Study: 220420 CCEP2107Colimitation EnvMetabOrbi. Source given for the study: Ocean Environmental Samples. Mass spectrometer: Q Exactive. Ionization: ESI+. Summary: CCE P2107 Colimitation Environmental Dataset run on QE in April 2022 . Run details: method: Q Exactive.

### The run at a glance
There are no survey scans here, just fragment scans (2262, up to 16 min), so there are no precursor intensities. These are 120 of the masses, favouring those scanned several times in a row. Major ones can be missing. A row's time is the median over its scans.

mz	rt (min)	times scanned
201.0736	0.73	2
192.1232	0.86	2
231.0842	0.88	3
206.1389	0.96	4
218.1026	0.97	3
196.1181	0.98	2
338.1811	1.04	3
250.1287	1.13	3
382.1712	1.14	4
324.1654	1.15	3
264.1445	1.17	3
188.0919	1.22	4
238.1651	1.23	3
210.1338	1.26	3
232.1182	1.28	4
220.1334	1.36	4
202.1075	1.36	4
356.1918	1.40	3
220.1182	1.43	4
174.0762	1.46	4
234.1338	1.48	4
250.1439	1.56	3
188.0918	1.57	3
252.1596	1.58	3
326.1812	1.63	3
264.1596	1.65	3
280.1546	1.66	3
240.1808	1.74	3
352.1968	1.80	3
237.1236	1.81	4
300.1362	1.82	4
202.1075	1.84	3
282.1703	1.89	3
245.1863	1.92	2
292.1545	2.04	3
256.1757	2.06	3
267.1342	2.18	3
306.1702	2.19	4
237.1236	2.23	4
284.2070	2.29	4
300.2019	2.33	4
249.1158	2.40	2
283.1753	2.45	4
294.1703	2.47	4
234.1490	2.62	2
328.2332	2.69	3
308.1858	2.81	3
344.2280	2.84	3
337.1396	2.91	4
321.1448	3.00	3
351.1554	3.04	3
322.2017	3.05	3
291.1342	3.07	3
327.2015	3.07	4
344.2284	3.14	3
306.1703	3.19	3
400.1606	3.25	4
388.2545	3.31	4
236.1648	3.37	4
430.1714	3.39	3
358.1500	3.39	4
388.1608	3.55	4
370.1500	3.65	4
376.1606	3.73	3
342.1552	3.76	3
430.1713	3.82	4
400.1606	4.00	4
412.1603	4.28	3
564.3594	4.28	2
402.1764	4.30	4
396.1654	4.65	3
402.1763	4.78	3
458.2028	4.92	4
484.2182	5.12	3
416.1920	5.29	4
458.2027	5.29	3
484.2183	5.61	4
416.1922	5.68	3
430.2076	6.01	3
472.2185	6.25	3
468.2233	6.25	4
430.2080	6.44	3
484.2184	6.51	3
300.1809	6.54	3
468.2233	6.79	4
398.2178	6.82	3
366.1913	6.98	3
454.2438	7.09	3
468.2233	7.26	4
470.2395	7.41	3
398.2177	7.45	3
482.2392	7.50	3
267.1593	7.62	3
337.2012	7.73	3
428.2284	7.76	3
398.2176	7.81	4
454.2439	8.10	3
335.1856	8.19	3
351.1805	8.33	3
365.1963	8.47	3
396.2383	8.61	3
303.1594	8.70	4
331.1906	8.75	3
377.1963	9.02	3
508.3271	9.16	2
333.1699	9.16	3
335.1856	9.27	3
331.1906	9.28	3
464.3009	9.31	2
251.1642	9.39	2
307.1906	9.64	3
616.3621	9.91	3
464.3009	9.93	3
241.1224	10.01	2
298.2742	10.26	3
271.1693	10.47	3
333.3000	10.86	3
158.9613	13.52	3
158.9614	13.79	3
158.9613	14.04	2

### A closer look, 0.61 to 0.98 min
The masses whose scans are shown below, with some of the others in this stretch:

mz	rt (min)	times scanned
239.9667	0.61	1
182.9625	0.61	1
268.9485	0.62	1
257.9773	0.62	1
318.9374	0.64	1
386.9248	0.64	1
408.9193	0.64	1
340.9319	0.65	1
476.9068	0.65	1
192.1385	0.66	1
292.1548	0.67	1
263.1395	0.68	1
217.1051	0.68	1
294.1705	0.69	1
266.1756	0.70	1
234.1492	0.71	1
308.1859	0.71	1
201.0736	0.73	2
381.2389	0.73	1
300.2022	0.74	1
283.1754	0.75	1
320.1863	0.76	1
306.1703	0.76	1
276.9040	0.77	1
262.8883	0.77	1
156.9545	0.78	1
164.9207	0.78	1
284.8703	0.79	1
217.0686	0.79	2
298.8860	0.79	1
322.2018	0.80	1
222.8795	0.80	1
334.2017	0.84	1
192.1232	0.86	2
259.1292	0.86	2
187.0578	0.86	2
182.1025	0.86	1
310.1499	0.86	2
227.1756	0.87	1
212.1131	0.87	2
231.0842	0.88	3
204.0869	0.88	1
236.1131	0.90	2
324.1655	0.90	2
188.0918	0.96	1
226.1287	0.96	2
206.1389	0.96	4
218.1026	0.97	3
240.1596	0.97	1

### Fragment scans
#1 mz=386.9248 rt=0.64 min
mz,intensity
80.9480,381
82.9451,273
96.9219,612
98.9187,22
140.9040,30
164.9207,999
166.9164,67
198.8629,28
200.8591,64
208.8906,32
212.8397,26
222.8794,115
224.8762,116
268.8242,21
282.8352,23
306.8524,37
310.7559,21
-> Reads as inorganic or metal-containing ion.

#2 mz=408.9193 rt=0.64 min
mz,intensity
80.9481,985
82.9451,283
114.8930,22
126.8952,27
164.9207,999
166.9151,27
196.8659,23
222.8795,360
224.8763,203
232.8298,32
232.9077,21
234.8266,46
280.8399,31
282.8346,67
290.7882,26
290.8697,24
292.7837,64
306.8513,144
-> Reads as inorganic or metal-containing ion.

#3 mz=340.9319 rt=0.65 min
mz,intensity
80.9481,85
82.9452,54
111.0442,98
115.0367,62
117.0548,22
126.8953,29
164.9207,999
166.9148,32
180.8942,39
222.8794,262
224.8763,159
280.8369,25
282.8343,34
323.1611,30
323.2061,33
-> Reads as inorganic or metal-containing ion.

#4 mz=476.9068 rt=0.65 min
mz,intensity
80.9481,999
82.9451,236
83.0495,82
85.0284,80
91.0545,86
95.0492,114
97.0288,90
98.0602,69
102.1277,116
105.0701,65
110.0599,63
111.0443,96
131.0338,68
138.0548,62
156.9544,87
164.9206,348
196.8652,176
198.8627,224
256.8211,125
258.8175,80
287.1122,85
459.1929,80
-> Reads as inorganic or metal-containing ion. This scan alone may not settle the call.

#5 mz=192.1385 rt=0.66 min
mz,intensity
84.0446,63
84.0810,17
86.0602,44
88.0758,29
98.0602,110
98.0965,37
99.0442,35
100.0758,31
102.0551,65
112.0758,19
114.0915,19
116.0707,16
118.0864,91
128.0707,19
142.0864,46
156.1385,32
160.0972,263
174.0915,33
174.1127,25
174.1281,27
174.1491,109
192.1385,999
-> Ion formula probably C12H18NO+.

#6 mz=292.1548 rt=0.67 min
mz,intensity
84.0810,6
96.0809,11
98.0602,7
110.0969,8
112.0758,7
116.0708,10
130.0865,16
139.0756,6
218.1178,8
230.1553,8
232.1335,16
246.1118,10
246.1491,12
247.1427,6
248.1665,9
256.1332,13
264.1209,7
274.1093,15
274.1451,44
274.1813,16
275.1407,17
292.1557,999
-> The ion is C16H22NO4+.
Fragment ions:
  84.0810 = C5H10N+
  96.0809 = C6H10N+
  98.0602 = C5H8NO+
  110.0969 = C7H12N+
  112.0758 = C6H10NO+
  116.0708 = C5H10NO2+
  130.0865 = C6H12NO2+
  139.0756 = C8H11O2+
  218.1178 = C13H16NO2+ (loss of C3H6O2)
  232.1335 = C14H18NO2+ (loss of C2H4O2)
  246.1118 = C14H16NO3+ (loss of C2H6O)
  246.1491 = C15H20NO2+ (loss of CH2O2)
  256.1332 = C16H18NO2+ (loss of 2 H2O)
  292.1557 = precursor

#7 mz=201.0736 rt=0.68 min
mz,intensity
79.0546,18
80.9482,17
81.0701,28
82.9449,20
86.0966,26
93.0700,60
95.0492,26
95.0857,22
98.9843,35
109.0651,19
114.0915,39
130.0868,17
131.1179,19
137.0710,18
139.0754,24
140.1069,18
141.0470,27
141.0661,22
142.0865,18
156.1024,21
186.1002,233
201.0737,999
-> Fragments with one fitting formula: 141.0661 C6H9N2O2+, 137.0710 C7H9N2O+.

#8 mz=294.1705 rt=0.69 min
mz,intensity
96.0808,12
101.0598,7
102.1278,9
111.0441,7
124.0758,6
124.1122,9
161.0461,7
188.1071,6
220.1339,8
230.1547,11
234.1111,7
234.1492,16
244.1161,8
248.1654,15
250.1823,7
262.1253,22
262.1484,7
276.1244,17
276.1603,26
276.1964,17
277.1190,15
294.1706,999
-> Ion formula probably C16H24NO4+.
Fragment ions:
  96.0808 = C6H10N+
  101.0598 = C5H9O2+
  102.1278 = C6H16N+
  111.0441 = C6H7O2+
  124.0758 = C7H10NO+
  124.1122 = C8H14N+
  188.1071 = C12H14NO+
  220.1339 = C13H18NO2+ (loss of C3H6O2)
  230.1547 = C15H20NO+ (loss of CH2O2 + H2O)
  234.1492 = C14H20NO2+ (loss of C2H4O2)
  248.1654 = C15H22NO2+ (loss of CH2O2)
  276.1603 = C16H22NO3+ (loss of H2O)
  294.1706 = precursor

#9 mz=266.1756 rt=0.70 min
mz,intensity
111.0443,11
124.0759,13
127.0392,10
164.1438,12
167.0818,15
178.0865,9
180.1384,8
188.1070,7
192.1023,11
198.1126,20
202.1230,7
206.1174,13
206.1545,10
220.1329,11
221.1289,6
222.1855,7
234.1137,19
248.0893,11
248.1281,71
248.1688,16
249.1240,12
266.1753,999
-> Ion formula probably C15H24NO3+. This scan alone may not settle the call.

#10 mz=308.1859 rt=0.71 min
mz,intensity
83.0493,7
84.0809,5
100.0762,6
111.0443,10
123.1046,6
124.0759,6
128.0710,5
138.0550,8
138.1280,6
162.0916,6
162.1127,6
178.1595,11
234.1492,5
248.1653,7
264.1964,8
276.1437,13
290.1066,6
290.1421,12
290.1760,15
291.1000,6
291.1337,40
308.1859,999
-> Ion formula probably C17H26NO4+.
Fragment ions:
  83.0493 = C5H7O+
  84.0809 = C5H10N+
  100.0762 = C5H10NO+
  111.0443 = C6H7O2+
  124.0759 = C7H10NO+
  128.0710 = C6H10NO2+
  138.0550 = C7H8NO2+
  138.1280 = C9H16N+
  162.0916 = C10H12NO+
  162.1127 = C7H16NO3+
  178.1595 = C12H20N+
  234.1492 = C14H20NO2+ (loss of C3H6O2)
  248.1653 = C15H22NO2+ (loss of C2H4O2)
  264.1964 = C16H26NO2+ (loss of CO2)
  290.1760 = C17H24NO3+ (loss of H2O)
  308.1859 = precursor

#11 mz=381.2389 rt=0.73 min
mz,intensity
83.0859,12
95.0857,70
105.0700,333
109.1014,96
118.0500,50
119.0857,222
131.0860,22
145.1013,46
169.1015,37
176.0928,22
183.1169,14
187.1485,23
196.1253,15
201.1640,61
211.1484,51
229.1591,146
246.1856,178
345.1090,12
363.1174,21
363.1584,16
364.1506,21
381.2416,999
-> Fragments with one fitting formula: 169.1015 C13H13+, 131.0860 C10H11+, 119.0857 C9H11+, 118.0500 C4H8NO3+, 109.1014 C8H13+, 105.0700 C8H9+, 95.0857 C7H11+. Candidate ion formulas, none certain: C20H33N2O5+, score 0.48.

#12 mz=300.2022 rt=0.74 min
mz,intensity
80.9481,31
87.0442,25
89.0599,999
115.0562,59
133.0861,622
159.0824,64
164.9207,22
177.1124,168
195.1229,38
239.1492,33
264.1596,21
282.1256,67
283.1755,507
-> Hexaethylene glycol, OCCOCCOCCOCCOCCOCCO; C12H26O7, [M+NH4]+. No standard was run. Likely class: Organooxygen compounds.
Ranked candidates for C12H26O7 [M+NH4]+:
  0.93 Hexaethylene glycol, OCCOCCOCCOCCOCCOCCO
  0.07 none of these
Fragment ions:
  89.0599 = C4H9O2+
  133.0861 = C6H13O3+
  283.1755 = C12H27O7+ (loss of NH3)

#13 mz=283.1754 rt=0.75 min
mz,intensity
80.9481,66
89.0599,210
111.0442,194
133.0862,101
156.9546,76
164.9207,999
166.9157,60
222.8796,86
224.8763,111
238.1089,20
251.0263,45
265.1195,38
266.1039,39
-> Elutes with scan 12, and the two masses fit one molecule, C12H26O7, as [M+NH4]+ there and [M+H]+ here. The ion is then C12H27O7+.

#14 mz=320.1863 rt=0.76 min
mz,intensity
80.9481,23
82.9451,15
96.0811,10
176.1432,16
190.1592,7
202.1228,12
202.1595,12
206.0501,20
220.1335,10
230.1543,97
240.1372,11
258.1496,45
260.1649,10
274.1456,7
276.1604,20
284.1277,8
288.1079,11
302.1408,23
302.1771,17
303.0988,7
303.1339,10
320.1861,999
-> Ion formula probably C18H26NO4+.
Fragment ions:
  96.0811 = C6H10N+
  176.1432 = C12H18N+
  190.1592 = C13H20N+
  202.1228 = C13H16NO+
  202.1595 = C14H20N+
  220.1335 = C13H18NO2+
  230.1543 = C15H20NO+ (loss of C3H6O3)
  258.1496 = C16H20NO2+ (loss of C2H6O2)
  260.1649 = C16H22NO2+ (loss of C2H4O2)
  276.1604 = C16H22NO3+ (loss of C2H4O)
  320.1861 = precursor

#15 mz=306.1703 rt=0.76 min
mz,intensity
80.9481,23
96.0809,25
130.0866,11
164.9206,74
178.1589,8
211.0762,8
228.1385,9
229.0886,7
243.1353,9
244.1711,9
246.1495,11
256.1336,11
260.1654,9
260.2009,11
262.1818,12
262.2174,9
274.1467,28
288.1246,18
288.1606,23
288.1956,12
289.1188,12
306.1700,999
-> Ion formula probably C17H24NO4+.

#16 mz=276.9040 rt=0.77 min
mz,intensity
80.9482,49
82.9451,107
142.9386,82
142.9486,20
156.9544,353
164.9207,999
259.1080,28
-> Reads as inorganic or metal-containing ion.

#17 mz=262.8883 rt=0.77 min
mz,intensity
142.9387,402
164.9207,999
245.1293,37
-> Reads as inorganic or metal-containing ion.

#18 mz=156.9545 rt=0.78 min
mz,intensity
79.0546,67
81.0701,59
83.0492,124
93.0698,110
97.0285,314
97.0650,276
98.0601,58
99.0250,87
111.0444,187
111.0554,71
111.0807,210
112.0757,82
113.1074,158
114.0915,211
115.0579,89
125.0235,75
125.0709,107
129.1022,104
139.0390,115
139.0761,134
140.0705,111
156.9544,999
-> Unknown.

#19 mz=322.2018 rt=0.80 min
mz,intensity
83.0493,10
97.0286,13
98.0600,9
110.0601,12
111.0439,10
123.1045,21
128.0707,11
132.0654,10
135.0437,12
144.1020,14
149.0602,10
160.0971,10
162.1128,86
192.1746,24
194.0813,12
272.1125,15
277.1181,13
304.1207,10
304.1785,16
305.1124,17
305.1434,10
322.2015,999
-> Ion C18H28NO4+, likely [M+H]+ of C18H27NO4; structure open. This scan alone may not settle the call.
Fragment ions:
  83.0493 = C5H7O+
  97.0286 = C5H5O2+
  98.0600 = C5H8NO+
  110.0601 = C6H8NO+
  111.0439 = C6H7O2+
  128.0707 = C6H10NO2+
  132.0654 = C5H10NO3+
  135.0437 = C8H7O2+
  144.1020 = C7H14NO2+
  149.0602 = C9H9O2+
  160.0971 = C7H14NO3+
  162.1128 = C7H16NO3+
  192.1746 = C13H22N+
  194.0813 = C10H12NO3+
  322.2015 = precursor

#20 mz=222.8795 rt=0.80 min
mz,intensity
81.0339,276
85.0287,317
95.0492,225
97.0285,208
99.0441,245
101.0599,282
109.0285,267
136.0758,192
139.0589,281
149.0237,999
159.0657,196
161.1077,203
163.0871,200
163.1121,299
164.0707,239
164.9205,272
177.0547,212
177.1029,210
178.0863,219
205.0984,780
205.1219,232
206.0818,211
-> Unassigned.

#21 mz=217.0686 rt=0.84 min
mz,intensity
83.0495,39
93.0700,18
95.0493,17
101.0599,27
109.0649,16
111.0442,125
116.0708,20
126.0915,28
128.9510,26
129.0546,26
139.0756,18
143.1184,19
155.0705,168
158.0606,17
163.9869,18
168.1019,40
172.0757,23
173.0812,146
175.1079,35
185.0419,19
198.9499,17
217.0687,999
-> Ion C7H14NaO6+, likely [M+Na]+ of C7H14O6; structure open.

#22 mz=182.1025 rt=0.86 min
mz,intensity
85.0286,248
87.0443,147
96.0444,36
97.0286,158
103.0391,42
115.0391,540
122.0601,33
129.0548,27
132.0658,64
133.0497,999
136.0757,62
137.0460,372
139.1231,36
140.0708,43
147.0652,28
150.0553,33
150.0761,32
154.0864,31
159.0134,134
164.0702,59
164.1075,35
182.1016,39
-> Ion C6H16NO5+, likely [M+NH4]+ of C6H12O5; structure open.
Fragment ions:
  85.0286 = C4H5O2+
  87.0443 = C4H7O2+
  97.0286 = C5H5O2+
  103.0391 = C4H7O3+
  115.0391 = C5H7O3+
  133.0497 = C5H9O4+
  182.1016 = precursor

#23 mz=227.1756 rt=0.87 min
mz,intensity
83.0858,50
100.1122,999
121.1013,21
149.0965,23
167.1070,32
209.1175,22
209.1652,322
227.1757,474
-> The ion is C12H23N2O2+.
Fragment ions:
  83.0858 = C6H11+
  100.1122 = C6H14N+
  209.1652 = C12H21N2O+ (loss of H2O)
  227.1757 = precursor

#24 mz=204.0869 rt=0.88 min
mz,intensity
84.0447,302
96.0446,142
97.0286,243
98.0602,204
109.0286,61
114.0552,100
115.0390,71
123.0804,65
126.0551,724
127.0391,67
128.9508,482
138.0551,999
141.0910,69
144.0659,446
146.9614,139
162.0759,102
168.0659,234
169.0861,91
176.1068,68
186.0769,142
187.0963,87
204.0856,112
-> The ion is C8H14NO5+. May be an in-source fragment.
Fragment ions:
  84.0447 = C4H6NO+
  96.0446 = C5H6NO+
  97.0286 = C5H5O2+
  98.0602 = C5H8NO+
  109.0286 = C6H5O2+
  114.0552 = C5H8NO2+ (loss of C3H6O3)
  115.0390 = C5H7O3+ (loss of C3H7NO2)
  126.0551 = C6H8NO2+ (loss of C2H6O3)
  127.0391 = C6H7O3+ (loss of C2H7NO2)
  138.0551 = C7H8NO2+
  144.0659 = C6H10NO3+ (loss of C2H4O2)
  162.0759 = C6H12NO4+ (loss of C2H2O)
  168.0659 = C8H10NO3+ (loss of 2 H2O)
  186.0769 = C8H12NO4+ (loss of H2O)
  204.0856 = precursor

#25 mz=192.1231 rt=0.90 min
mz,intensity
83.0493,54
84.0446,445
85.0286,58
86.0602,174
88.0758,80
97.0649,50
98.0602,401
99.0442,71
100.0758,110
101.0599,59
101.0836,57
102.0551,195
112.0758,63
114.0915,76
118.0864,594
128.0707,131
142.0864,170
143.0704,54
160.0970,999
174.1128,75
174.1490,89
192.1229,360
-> The ion is C8H18NO4+. Likely class: Organooxygen compounds.
Fragment ions:
  83.0493 = C5H7O+
  84.0446 = C4H6NO+
  85.0286 = C4H5O2+
  86.0602 = C4H8NO+
  88.0758 = C4H10NO+
  97.0649 = C6H9O+
  98.0602 = C5H8NO+
  99.0442 = C5H7O2+
  100.0758 = C5H10NO+ (loss of C3H8O3)
  101.0599 = C5H9O2+ (loss of C3H9NO2)
  102.0551 = C4H8NO2+ (loss of C4H10O2)
  112.0758 = C6H10NO+
  114.0915 = C6H12NO+ (loss of C2H6O3)
  118.0864 = C5H12NO2+ (loss of C3H6O2)
  128.0707 = C6H10NO2+
  142.0864 = C7H12NO2+
  143.0704 = C7H11O3+
  160.0970 = C7H14NO3+ (loss of CH4O)
  174.1128 = C8H16NO3+ (loss of H2O)
  192.1229 = precursor

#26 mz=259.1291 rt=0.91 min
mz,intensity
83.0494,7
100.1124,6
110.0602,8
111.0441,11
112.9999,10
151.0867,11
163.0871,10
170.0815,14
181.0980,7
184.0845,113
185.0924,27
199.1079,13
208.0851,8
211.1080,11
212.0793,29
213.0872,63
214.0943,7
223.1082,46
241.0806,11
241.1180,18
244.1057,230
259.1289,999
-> Ion C11H19N2O5+, likely [M+H]+ of C11H18N2O5; structure open.
Ranked candidates for C11H18N2O5 [M+H]+:
  0.29 aplysiapalythine C, CN=C1CC(O)(CO)CC(NCC(=O)O)=C1OC
  0.06 COC1=C(NC=C(O)CO)CC(O)(CO)CC1=N (in silico)
  0.65 none of these
Fragment ions:
  111.0441 = C6H7O2+
  151.0867 = C8H11N2O+
  163.0871 = C9H11N2O+
  170.0815 = C8H12NO3+ (loss of C3H7NO2)
  184.0845 = C8H12N2O3+•
  185.0924 = C8H13N2O3+ (loss of C3H6O2)
  199.1079 = C9H15N2O3+ (loss of C2H4O2)
  211.1080 = C10H15N2O3+ (loss of CH4O2)
  212.0793 = C9H12N2O4+•
  213.0872 = C9H13N2O4+ (loss of C2H6O)
  223.1082 = C11H15N2O3+ (loss of 2 H2O)
  241.1180 = C11H17N2O4+ (loss of H2O)
  244.1057 = C10H16N2O5+•
  259.1289 = precursor

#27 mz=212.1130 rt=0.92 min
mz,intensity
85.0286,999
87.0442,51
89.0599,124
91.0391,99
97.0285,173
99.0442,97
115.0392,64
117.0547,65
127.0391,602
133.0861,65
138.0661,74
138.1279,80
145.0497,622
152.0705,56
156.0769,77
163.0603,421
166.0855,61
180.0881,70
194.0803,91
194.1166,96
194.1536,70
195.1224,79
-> Comes out with scan 21, and together they fit one molecule, C7H14O6, as [M+Na]+ there and [M+NH4]+ here. Tentatively Methyl beta-galactoside, COC1OC(CO)C(O)C(O)C1O or a related isomer (C7H14O6, [M+NH4]+).
Ranked candidates for C7H14O6 [M+NH4]+:
  0.18 Methyl beta-galactoside, COC1OC(CO)C(O)C(O)C1O
  0.82 none of these
Fragment ions:
  85.0286 = C4H5O2+
  87.0442 = C4H7O2+
  89.0599 = C4H9O2+
  91.0391 = C3H7O3+
  97.0285 = C5H5O2+
  99.0442 = C5H7O2+
  115.0392 = C5H7O3+
  117.0547 = C5H9O3+
  127.0391 = C6H7O3+
  133.0861 = C6H13O3+ (loss of CH5NO3)
  145.0497 = C6H9O4+
  163.0603 = C6H11O5+

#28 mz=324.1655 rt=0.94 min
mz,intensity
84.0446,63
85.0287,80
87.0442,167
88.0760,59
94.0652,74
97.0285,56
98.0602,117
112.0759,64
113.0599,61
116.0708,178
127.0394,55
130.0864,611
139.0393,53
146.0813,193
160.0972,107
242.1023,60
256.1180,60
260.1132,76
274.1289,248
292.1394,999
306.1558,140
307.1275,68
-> The ion is C13H26NO8+. Likely class: Organooxygen compounds.
Fragment ions:
  84.0446 = C4H6NO+
  85.0287 = C4H5O2+
  87.0442 = C4H7O2+
  88.0760 = C4H10NO+
  94.0652 = C6H8N+
  97.0285 = C5H5O2+
  98.0602 = C5H8NO+
  112.0759 = C6H10NO+
  113.0599 = C6H9O2+
  116.0708 = C5H10NO2+
  127.0394 = C6H7O3+
  130.0864 = C6H12NO2+
  139.0393 = C7H7O3+
  146.0813 = C6H12NO3+
  160.0972 = C7H14NO3+
  242.1023 = C11H16NO5+
  256.1180 = C12H18NO5+
  260.1132 = C11H18NO6+
  274.1289 = C12H20NO6+
  292.1394 = C12H22NO7+ (loss of CH4O)
  306.1558 = C13H24NO7+ (loss of H2O)

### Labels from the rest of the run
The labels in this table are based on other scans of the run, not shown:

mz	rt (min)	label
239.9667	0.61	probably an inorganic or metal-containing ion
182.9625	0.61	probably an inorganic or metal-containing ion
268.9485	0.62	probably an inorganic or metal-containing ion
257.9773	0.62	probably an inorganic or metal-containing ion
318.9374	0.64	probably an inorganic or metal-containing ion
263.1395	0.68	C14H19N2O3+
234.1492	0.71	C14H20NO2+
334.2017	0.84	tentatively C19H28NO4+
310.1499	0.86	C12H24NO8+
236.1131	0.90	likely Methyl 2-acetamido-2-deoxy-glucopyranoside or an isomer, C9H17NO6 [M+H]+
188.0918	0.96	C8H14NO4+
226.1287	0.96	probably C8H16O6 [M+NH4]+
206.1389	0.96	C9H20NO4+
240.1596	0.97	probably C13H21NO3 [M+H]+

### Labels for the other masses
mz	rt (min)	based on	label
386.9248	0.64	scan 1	probably an inorganic or metal-containing ion
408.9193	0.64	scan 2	probably an inorganic or metal-containing ion
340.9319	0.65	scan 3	probably an inorganic or metal-containing ion
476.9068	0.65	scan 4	probably an inorganic or metal-containing ion
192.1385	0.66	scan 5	tentatively C12H18NO+
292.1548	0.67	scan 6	C16H22NO4+
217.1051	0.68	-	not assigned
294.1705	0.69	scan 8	tentatively C16H24NO4+
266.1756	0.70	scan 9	tentatively C15H24NO3+
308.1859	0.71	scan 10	tentatively C17H26NO4+
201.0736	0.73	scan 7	not assigned
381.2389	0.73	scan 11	not assigned
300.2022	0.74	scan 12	Hexaethylene glycol, C12H26O7 [M+NH4]+, usually a lab contaminant
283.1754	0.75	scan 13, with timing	probably [M+H]+ of the molecule that gives 300.2022 (Hexaethylene glycol), usually a lab contaminant
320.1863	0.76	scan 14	tentatively C18H26NO4+
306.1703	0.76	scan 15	tentatively C17H24NO4+
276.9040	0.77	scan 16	probably an inorganic or metal-containing ion
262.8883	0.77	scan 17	probably an inorganic or metal-containing ion
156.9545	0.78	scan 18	not assigned
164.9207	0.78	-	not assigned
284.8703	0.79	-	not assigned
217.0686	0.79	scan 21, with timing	probably [M+Na]+ of the molecule that gives 212.1131 (tentatively Methyl beta-galactoside or an isomer)
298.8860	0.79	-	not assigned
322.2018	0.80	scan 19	probably C18H27NO4 [M+H]+
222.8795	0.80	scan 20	not assigned
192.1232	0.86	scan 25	C8H18NO4+
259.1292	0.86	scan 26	probably C11H18N2O5 [M+H]+
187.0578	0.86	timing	probably [M+Na]+ of the molecule that gives 182.1025 (C6H12O5)
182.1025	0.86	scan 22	probably C6H12O5 [M+NH4]+
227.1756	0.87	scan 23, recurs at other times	C12H23N2O2+ (perhaps background, or a peak's tail)
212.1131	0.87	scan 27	tentatively Methyl beta-galactoside or an isomer, C7H14O6 [M+NH4]+
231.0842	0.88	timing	probably [M+Na]+ of the molecule that gives 226.1287 (C8H16O6)
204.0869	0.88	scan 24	C8H14NO5+
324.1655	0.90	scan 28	C13H26NO8+
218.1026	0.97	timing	probably [M+H-H2O]+ of the molecule that gives 236.1131 (likely Methyl 2-acetamido-2-deoxy-glucopyranoside or an isomer)

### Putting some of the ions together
- At 0.74 min, 2 masses probably come from one molecule, Hexaethylene glycol (C12H26O7), usually a lab contaminant: 300.2022 [M+NH4]+ and 283.1754 [M+H]+.
- At 0.86 min, 2 masses probably come from one molecule, C6H12O5: 182.1025 [M+NH4]+ and 187.0578 [M+Na]+.
- At 0.87 min, 2 masses probably come from one molecule, tentatively Methyl beta-galactoside or an isomer (C7H14O6): 212.1131 [M+NH4]+ and 217.0686 [M+Na]+.
- At 0.90 min, 2 masses probably come from one molecule, likely Methyl 2-acetamido-2-deoxy-glucopyranoside or an isomer (C9H17NO6): 236.1131 [M+H]+ and 218.1026 [M+H-H2O]+.
- At 0.96 min, 2 masses probably come from one molecule, C8H16O6: 226.1287 [M+NH4]+ and 231.0842 [M+Na]+.